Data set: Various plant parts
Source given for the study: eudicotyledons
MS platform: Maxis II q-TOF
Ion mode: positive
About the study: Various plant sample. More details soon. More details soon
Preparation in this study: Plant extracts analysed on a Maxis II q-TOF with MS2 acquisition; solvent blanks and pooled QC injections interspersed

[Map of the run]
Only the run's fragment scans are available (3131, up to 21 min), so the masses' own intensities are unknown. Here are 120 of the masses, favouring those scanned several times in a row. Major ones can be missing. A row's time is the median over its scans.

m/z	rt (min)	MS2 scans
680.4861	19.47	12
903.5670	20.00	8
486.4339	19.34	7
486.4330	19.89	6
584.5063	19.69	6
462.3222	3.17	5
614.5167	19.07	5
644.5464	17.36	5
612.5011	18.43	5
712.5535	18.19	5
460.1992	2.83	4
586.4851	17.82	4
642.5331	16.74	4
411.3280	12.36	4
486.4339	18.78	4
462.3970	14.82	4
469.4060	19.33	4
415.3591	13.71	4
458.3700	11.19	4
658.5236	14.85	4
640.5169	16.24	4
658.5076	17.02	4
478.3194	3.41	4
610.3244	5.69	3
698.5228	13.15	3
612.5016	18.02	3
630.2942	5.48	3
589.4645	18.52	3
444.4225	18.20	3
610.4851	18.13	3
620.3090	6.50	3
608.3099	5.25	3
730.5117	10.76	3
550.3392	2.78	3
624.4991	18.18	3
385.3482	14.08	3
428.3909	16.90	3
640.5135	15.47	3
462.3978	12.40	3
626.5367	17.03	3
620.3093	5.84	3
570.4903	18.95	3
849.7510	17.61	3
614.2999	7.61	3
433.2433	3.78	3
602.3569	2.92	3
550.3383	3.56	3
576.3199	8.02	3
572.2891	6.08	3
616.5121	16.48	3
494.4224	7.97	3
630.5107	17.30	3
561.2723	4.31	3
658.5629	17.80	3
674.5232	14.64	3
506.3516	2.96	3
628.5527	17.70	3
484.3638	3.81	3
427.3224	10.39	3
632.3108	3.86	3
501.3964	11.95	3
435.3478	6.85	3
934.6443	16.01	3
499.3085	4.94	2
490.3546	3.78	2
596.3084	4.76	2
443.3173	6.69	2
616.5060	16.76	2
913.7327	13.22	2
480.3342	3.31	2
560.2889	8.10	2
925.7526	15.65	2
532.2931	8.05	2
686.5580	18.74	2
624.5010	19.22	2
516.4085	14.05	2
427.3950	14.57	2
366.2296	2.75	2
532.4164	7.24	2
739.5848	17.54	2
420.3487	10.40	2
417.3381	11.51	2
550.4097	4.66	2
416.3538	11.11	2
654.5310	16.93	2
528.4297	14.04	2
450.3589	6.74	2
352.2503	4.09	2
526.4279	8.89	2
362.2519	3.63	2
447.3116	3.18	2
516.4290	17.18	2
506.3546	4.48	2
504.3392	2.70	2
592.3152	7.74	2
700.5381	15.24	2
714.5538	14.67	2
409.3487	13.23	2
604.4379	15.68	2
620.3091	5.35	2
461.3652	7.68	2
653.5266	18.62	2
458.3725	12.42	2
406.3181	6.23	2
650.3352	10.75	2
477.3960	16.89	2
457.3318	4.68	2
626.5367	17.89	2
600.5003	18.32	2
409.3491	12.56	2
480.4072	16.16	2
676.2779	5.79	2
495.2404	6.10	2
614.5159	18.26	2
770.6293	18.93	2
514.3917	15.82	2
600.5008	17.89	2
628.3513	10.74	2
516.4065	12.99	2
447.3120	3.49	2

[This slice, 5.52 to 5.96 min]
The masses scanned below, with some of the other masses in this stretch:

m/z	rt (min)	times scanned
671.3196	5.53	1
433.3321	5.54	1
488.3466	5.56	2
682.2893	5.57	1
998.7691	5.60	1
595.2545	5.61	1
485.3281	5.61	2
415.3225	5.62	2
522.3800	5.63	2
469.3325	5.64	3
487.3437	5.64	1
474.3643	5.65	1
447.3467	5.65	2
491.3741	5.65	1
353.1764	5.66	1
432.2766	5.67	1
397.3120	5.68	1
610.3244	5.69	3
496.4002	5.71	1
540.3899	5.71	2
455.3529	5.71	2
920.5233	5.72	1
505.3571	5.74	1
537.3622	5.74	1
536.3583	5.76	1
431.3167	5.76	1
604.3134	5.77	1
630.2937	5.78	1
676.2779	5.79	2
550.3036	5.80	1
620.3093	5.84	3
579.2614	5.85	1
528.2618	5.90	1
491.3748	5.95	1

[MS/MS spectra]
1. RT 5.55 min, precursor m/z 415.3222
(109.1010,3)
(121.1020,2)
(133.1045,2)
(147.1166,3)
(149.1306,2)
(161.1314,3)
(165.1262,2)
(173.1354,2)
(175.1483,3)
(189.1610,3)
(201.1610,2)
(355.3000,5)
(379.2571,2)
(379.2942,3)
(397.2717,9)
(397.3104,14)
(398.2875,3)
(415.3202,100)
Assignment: Assigned ions: 397.3104 C27H41O2+, 355.3000 C25H39O+, 147.1166 C11H15+, 109.1010 C8H13+. The ion is C27H43O3+.

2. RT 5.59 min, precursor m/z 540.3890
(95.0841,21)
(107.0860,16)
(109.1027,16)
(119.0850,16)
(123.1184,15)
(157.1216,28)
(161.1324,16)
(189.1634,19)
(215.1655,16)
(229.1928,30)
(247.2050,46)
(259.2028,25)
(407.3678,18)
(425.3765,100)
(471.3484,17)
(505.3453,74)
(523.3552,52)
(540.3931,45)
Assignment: Tentative composition C30H54NO7+. This scan alone may not settle the call.

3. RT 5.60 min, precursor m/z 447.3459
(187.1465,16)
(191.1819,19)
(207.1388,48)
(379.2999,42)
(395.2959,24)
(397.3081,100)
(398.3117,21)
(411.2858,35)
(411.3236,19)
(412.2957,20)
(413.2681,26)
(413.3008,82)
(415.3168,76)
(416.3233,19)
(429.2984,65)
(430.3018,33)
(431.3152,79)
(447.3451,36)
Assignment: Tentative composition C28H47O4+. The call may need more than this one scan.

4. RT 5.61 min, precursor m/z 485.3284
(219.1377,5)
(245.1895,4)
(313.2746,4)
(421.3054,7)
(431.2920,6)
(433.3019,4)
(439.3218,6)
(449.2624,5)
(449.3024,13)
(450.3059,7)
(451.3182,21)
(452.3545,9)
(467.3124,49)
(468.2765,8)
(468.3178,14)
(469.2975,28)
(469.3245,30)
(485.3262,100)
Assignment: Assigned ions: 469.2975 C29H41O5+, 449.3024 C30H41O3+, 431.2920 C30H39O2+. Tentative composition C30H45O5+.

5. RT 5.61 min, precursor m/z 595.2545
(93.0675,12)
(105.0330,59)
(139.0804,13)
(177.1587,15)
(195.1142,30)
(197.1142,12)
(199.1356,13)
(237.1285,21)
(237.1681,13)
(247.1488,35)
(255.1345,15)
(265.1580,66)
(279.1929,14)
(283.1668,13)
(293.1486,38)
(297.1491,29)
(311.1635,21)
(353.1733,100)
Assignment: Assigned ions: 353.1733 C22H25O4+, 265.1580 C19H21O+. Tentative composition C33H39O10+.
Chance of each structure:
- 0.17 C=C1C(=O)CC(OC(C)=O)C2(C)C(OC(C)=O)C(OC(=O)c3ccccc3)C3=C(C)C4CC3(C(OC(C)=O)C12)C(C)(C)O4 as [M+H]+
- 0.03 C=C1C(=O)CC(OC(C)=O)C2(C)C(OC(C)=O)C(OC(=O)c3ccccc3)C3=C(C)C(O)CC3(C(C)(C)O)C(OC(C)=O)C12 as [M+H-H2O]+
- 0.80 not listed

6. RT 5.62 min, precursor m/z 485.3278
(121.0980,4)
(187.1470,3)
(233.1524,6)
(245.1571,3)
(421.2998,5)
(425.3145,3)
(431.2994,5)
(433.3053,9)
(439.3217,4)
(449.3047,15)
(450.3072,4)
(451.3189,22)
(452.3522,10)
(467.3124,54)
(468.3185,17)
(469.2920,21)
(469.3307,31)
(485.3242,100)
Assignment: Assigned product ions: 469.2920 C29H41O5+, 449.3047 C30H41O3+, 439.3217 C29H43O3+, 233.1524 C15H21O2+, 187.1470 C14H19+. Tentative composition C30H45O5+.

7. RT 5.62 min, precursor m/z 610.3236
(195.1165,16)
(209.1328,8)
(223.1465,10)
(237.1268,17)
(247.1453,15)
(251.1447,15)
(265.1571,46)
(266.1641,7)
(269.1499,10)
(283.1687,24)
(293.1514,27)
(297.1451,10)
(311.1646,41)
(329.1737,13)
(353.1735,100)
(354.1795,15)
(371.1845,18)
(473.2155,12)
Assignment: Peaks explained: 371.1845 C22H27O5+, 311.1646 C20H23O3+, 283.1687 C19H23O2+, 265.1571 C19H21O+. C31H48NO11+; most likely C31H44O11 as [M+NH4]+. No structure assigned.

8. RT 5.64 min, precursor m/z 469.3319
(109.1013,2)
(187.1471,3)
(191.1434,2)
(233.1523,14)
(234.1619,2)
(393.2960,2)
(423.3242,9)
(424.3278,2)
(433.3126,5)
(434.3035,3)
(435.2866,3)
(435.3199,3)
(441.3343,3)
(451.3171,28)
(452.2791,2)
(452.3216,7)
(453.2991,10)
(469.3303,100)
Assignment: Assigned ions: 453.2991 C29H41O4+, 433.3126 C30H41O2+, 423.3242 C29H43O2+, 233.1523 C15H21O2+. The ion is C30H45O4+.

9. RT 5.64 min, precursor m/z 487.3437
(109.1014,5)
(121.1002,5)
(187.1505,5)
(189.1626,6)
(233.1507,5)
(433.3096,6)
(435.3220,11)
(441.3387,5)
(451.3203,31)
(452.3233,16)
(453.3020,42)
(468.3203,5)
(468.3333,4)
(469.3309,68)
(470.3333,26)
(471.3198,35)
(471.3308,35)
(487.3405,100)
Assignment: Fragments: 469.3309 C30H45O4+, 453.3020 C29H41O4+, 451.3203 C30H43O3+, 433.3096 C30H41O2+. C30H47O5+; most likely C30H46O5 as [M+H]+. No structure assigned.
Chance of each structure for C30H46O5 [M+H]+:
- 0.09 Cimigenol-3-one, CC1CC2OC3(OC2C(C)(C)O)C1C1(C)CCC24CC25CCC(=O)C(C)(C)C5CCC4C1(C)C3O
- 0.03 CC1CC2OC3(OC2C(C)(C)O)C1C1(C)CCC24CC25CCC(O)C(C)(C)C5CC=C4C1(C)C3O
- 0.88 not listed

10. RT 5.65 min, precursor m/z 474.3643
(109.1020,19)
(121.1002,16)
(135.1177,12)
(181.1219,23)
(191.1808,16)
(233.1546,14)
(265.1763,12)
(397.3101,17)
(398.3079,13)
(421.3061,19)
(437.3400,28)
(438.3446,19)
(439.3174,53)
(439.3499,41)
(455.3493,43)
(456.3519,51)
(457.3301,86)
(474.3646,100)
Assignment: Losses from the precursor: H2O to 456.3519. Fragments with one fitting formula: 109.1020 C8H13+.

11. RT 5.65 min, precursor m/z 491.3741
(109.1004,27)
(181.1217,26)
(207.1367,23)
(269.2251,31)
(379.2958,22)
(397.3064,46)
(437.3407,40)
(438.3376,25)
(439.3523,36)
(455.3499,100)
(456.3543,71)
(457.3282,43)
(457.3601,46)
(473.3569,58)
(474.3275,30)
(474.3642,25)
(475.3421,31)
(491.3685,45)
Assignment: Tentative composition C30H51O5+. This ion alone may not settle the call.

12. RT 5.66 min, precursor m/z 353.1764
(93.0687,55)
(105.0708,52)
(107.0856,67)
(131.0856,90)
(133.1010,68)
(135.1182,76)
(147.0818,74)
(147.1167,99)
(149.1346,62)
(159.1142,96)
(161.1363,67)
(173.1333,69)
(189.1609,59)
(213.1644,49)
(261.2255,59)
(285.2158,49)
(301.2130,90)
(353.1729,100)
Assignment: Assigned ions: 147.1167 C11H15+, 131.0856 C10H11+. Tentative composition C22H25O4+. Some main peaks are unassigned, so the spectrum may be mixed.

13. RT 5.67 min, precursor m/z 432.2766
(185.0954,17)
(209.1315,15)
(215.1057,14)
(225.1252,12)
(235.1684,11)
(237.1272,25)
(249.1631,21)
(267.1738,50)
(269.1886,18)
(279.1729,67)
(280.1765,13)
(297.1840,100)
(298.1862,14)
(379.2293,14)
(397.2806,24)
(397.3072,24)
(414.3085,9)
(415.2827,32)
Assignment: Fragment formulas: 297.1840 C20H25O2+, 267.1738 C19H23O+. C25H38NO5+; most likely C25H34O5 as [M+NH4]+. No structure assigned.

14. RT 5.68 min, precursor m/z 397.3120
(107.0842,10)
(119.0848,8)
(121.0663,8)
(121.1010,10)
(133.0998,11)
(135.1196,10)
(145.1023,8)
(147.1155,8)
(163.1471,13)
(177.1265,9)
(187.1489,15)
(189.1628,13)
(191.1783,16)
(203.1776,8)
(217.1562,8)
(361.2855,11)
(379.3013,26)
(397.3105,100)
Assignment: Assigned product ions: 379.3013 C27H39O+, 187.1489 C14H19+, 177.1265 C12H17O+, 119.0848 C9H11+. The ion is C27H41O2+.

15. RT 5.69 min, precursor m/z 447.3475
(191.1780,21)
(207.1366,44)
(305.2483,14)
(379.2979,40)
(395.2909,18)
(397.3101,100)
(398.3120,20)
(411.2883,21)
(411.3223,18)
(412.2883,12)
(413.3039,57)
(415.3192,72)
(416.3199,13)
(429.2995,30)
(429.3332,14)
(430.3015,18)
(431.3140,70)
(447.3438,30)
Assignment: Tentative composition C28H47O4+. The call may need more than this one scan.
Chance of each structure for C28H46O4 [M+H]+:
- 0.26 13'-Carboxy-gamma-tocopherol, Cc1c(O)cc2c(c1C)OC(C)(CCCC(C)CCCC(C)CCCC(C)C(=O)O)CC2
- 0.04 COc1cc(C)c2c(c1)CCC(C)(CCCC(C)CCCC(C)CCCC(C)C(=O)O)O2
- 0.04 CC1=C(C)C(=O)C(CCC(C)CCCC(C)CCCC(C)CCCC(C)C(=O)O)=CC1=O
- 0.66 not listed

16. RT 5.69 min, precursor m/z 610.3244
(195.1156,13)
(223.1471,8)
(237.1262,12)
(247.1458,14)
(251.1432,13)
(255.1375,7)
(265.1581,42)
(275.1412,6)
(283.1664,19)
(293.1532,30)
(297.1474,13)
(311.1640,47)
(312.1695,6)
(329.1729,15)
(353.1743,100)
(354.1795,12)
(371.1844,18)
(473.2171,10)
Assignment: Fragment formulas: 311.1640 C20H23O3+, 265.1581 C19H21O+. C31H48NO11+; most likely C31H44O11 as [M+NH4]+. No structure assigned.

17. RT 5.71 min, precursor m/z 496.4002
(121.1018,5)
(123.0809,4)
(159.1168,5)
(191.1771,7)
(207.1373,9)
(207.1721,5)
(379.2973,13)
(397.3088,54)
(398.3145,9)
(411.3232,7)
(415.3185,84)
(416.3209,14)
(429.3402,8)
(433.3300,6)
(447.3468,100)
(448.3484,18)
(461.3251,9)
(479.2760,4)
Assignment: Fragments: 447.3468 C28H47O4+, 415.3185 C27H43O3+, 397.3088 C27H41O2+. C29H54NO5+; most likely C29H50O5 as [M+NH4]+. No structure assigned.

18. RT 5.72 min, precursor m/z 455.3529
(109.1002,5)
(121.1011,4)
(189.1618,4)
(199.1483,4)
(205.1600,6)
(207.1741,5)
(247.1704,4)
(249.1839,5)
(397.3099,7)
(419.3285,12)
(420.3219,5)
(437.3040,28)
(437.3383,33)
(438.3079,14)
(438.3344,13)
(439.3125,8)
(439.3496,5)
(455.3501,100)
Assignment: Fragment formulas: 419.3285 C30H43O+, 397.3099 C27H41O2+, 207.1741 C14H23O+, 109.1002 C8H13+. The ion is C30H47O3+.

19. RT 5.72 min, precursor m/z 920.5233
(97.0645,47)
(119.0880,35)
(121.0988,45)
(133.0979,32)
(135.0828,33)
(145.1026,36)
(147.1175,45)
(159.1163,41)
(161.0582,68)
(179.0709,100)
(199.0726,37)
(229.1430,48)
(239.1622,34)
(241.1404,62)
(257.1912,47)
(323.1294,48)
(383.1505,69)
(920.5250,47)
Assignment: Fragments with one fitting formula: 159.1163 C12H15+, 147.1175 C11H15+.

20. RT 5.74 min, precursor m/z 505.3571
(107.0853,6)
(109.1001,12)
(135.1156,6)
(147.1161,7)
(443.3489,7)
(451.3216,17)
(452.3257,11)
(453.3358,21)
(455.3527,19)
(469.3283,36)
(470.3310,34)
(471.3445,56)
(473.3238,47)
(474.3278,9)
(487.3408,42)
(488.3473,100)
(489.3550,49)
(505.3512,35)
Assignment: Tentative composition C30H49O6+.

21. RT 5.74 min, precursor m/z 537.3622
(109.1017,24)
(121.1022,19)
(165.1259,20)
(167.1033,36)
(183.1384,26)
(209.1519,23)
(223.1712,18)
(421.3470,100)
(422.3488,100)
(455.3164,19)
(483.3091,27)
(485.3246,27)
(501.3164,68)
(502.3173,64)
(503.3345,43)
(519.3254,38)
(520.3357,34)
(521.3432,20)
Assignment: Losses from the precursor: NH3 to 520.3357. Fragments with one fitting formula: 109.1017 C8H13+.

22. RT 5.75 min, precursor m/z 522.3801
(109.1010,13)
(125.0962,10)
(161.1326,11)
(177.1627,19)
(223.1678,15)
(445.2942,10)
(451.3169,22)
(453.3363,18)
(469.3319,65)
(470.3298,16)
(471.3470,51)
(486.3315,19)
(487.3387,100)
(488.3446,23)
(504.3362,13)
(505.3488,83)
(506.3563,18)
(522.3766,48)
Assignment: The ion is C30H52NO6+. This scan alone may not settle the call.

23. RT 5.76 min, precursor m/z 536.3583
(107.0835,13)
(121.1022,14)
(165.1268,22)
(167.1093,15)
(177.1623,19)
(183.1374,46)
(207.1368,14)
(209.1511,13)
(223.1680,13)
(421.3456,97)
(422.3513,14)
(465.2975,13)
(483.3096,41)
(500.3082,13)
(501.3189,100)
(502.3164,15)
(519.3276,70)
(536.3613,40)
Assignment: Tentative composition C30H50NO7+. This scan alone may not settle the call.

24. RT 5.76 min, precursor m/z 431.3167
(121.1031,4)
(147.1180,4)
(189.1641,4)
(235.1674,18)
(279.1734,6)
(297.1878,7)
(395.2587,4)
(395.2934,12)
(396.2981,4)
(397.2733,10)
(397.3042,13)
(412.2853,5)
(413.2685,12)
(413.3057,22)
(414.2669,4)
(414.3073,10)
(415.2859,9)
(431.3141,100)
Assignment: Peaks explained: 413.3057 C27H41O3+, 395.2934 C27H39O2+. Tentative composition C27H43O4+.

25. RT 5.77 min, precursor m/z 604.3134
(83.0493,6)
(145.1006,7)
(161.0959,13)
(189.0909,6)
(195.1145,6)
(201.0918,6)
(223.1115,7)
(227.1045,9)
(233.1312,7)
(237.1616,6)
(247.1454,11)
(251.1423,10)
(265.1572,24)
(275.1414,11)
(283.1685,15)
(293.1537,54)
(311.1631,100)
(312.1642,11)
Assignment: Fragments: 311.1631 C20H23O3+, 293.1537 C20H21O2+, 283.1685 C19H23O2+, 265.1572 C19H21O+. C32H46NO10+; most likely C32H42O10 as [M+NH4]+. No structure assigned. Class: Prenol lipids.

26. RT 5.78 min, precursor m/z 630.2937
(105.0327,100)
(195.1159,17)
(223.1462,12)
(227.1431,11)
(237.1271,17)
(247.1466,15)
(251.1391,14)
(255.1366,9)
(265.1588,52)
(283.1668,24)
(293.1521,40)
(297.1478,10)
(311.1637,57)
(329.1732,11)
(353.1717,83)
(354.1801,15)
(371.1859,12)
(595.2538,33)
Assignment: Fragment formulas: 311.1637 C20H23O3+, 293.1521 C20H21O2+, 265.1588 C19H21O+, 105.0327 C7H5O+. C33H44NO11+; most likely C33H40O11 as [M+NH4]+. No structure assigned.

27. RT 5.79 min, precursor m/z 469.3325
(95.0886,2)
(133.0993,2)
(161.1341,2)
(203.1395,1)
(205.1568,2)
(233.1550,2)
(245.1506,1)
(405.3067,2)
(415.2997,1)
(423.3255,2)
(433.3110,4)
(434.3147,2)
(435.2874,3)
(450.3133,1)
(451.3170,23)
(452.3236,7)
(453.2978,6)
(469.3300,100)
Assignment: Fragments: 453.2978 C29H41O4+, 435.2874 C29H39O3+, 433.3110 C30H41O2+, 423.3255 C29H43O2+, 415.2997 C30H39O+, 233.1550 C15H21O2+. Tentative composition C30H45O4+.

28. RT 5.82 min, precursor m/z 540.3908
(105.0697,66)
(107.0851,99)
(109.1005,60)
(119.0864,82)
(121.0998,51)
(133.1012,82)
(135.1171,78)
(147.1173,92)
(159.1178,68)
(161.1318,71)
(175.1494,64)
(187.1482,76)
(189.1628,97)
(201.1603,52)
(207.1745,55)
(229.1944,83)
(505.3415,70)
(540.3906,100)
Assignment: Assigned ions: 229.1944 C17H25+, 147.1173 C11H15+, 119.0864 C9H11+, 107.0851 C8H11+. C30H54NO7+; most likely C30H50O7 as [M+NH4]+. No structure assigned.

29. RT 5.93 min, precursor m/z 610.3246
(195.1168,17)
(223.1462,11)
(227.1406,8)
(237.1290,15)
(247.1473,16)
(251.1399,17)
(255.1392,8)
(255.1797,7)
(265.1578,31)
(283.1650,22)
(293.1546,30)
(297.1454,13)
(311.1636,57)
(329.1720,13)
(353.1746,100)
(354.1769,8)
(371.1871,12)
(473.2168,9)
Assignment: Assigned ions: 311.1636 C20H23O3+, 293.1546 C20H21O2+, 265.1578 C19H21O+. C31H48NO11+; most likely C31H44O11 as [M+NH4]+. No structure assigned.

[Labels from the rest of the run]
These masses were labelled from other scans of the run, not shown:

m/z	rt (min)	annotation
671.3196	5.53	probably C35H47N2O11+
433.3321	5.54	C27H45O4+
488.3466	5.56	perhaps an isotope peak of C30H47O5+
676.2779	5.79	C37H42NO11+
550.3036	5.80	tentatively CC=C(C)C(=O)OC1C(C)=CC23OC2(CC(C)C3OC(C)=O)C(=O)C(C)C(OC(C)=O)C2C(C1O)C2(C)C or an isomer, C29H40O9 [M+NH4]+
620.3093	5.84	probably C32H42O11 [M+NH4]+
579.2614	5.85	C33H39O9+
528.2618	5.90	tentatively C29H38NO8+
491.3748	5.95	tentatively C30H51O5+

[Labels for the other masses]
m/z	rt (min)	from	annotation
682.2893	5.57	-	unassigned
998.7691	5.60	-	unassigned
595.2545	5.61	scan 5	tentatively C33H39O10+
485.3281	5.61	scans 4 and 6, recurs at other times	tentatively C30H45O5+ (perhaps background, or a peak's tail)
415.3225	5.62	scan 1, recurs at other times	probably C27H43O3+ (perhaps background, or a peak's tail)
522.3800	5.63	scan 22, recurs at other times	probably C30H52NO6+ (perhaps background, or a peak's tail)
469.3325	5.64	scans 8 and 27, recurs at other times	probably C30H45O4+ (perhaps background, or a peak's tail)
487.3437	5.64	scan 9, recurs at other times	probably C30H46O5 [M+H]+ (perhaps background, or a peak's tail)
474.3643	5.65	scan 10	unassigned
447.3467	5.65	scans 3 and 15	tentatively C28H47O4+
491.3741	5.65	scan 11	tentatively C30H51O5+
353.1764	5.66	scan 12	tentatively C22H25O4+ (the spectrum may be mixed)
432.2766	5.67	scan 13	probably C25H34O5 [M+NH4]+
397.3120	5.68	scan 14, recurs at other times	probably C27H41O2+ (perhaps background, or a peak's tail)
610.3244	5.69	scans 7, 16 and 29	probably C31H44O11 [M+NH4]+
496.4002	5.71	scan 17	probably C29H50O5 [M+NH4]+
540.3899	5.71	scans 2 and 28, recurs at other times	probably C30H50O7 [M+NH4]+ (perhaps background, or a peak's tail)
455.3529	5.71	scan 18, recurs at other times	probably C30H47O3+ (perhaps background, or a peak's tail)
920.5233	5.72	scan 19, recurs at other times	unassigned (perhaps background, or a peak's tail)
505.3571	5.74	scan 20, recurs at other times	tentatively C30H49O6+ (perhaps background, or a peak's tail)
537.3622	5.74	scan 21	unassigned
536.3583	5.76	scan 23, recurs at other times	tentatively C30H50NO7+ (perhaps background, or a peak's tail)
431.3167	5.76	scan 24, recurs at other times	tentatively C27H43O4+ (perhaps background, or a peak's tail)
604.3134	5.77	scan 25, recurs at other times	probably C32H42O10 [M+NH4]+ (perhaps background, or a peak's tail)
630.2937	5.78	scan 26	probably C33H40O11 [M+NH4]+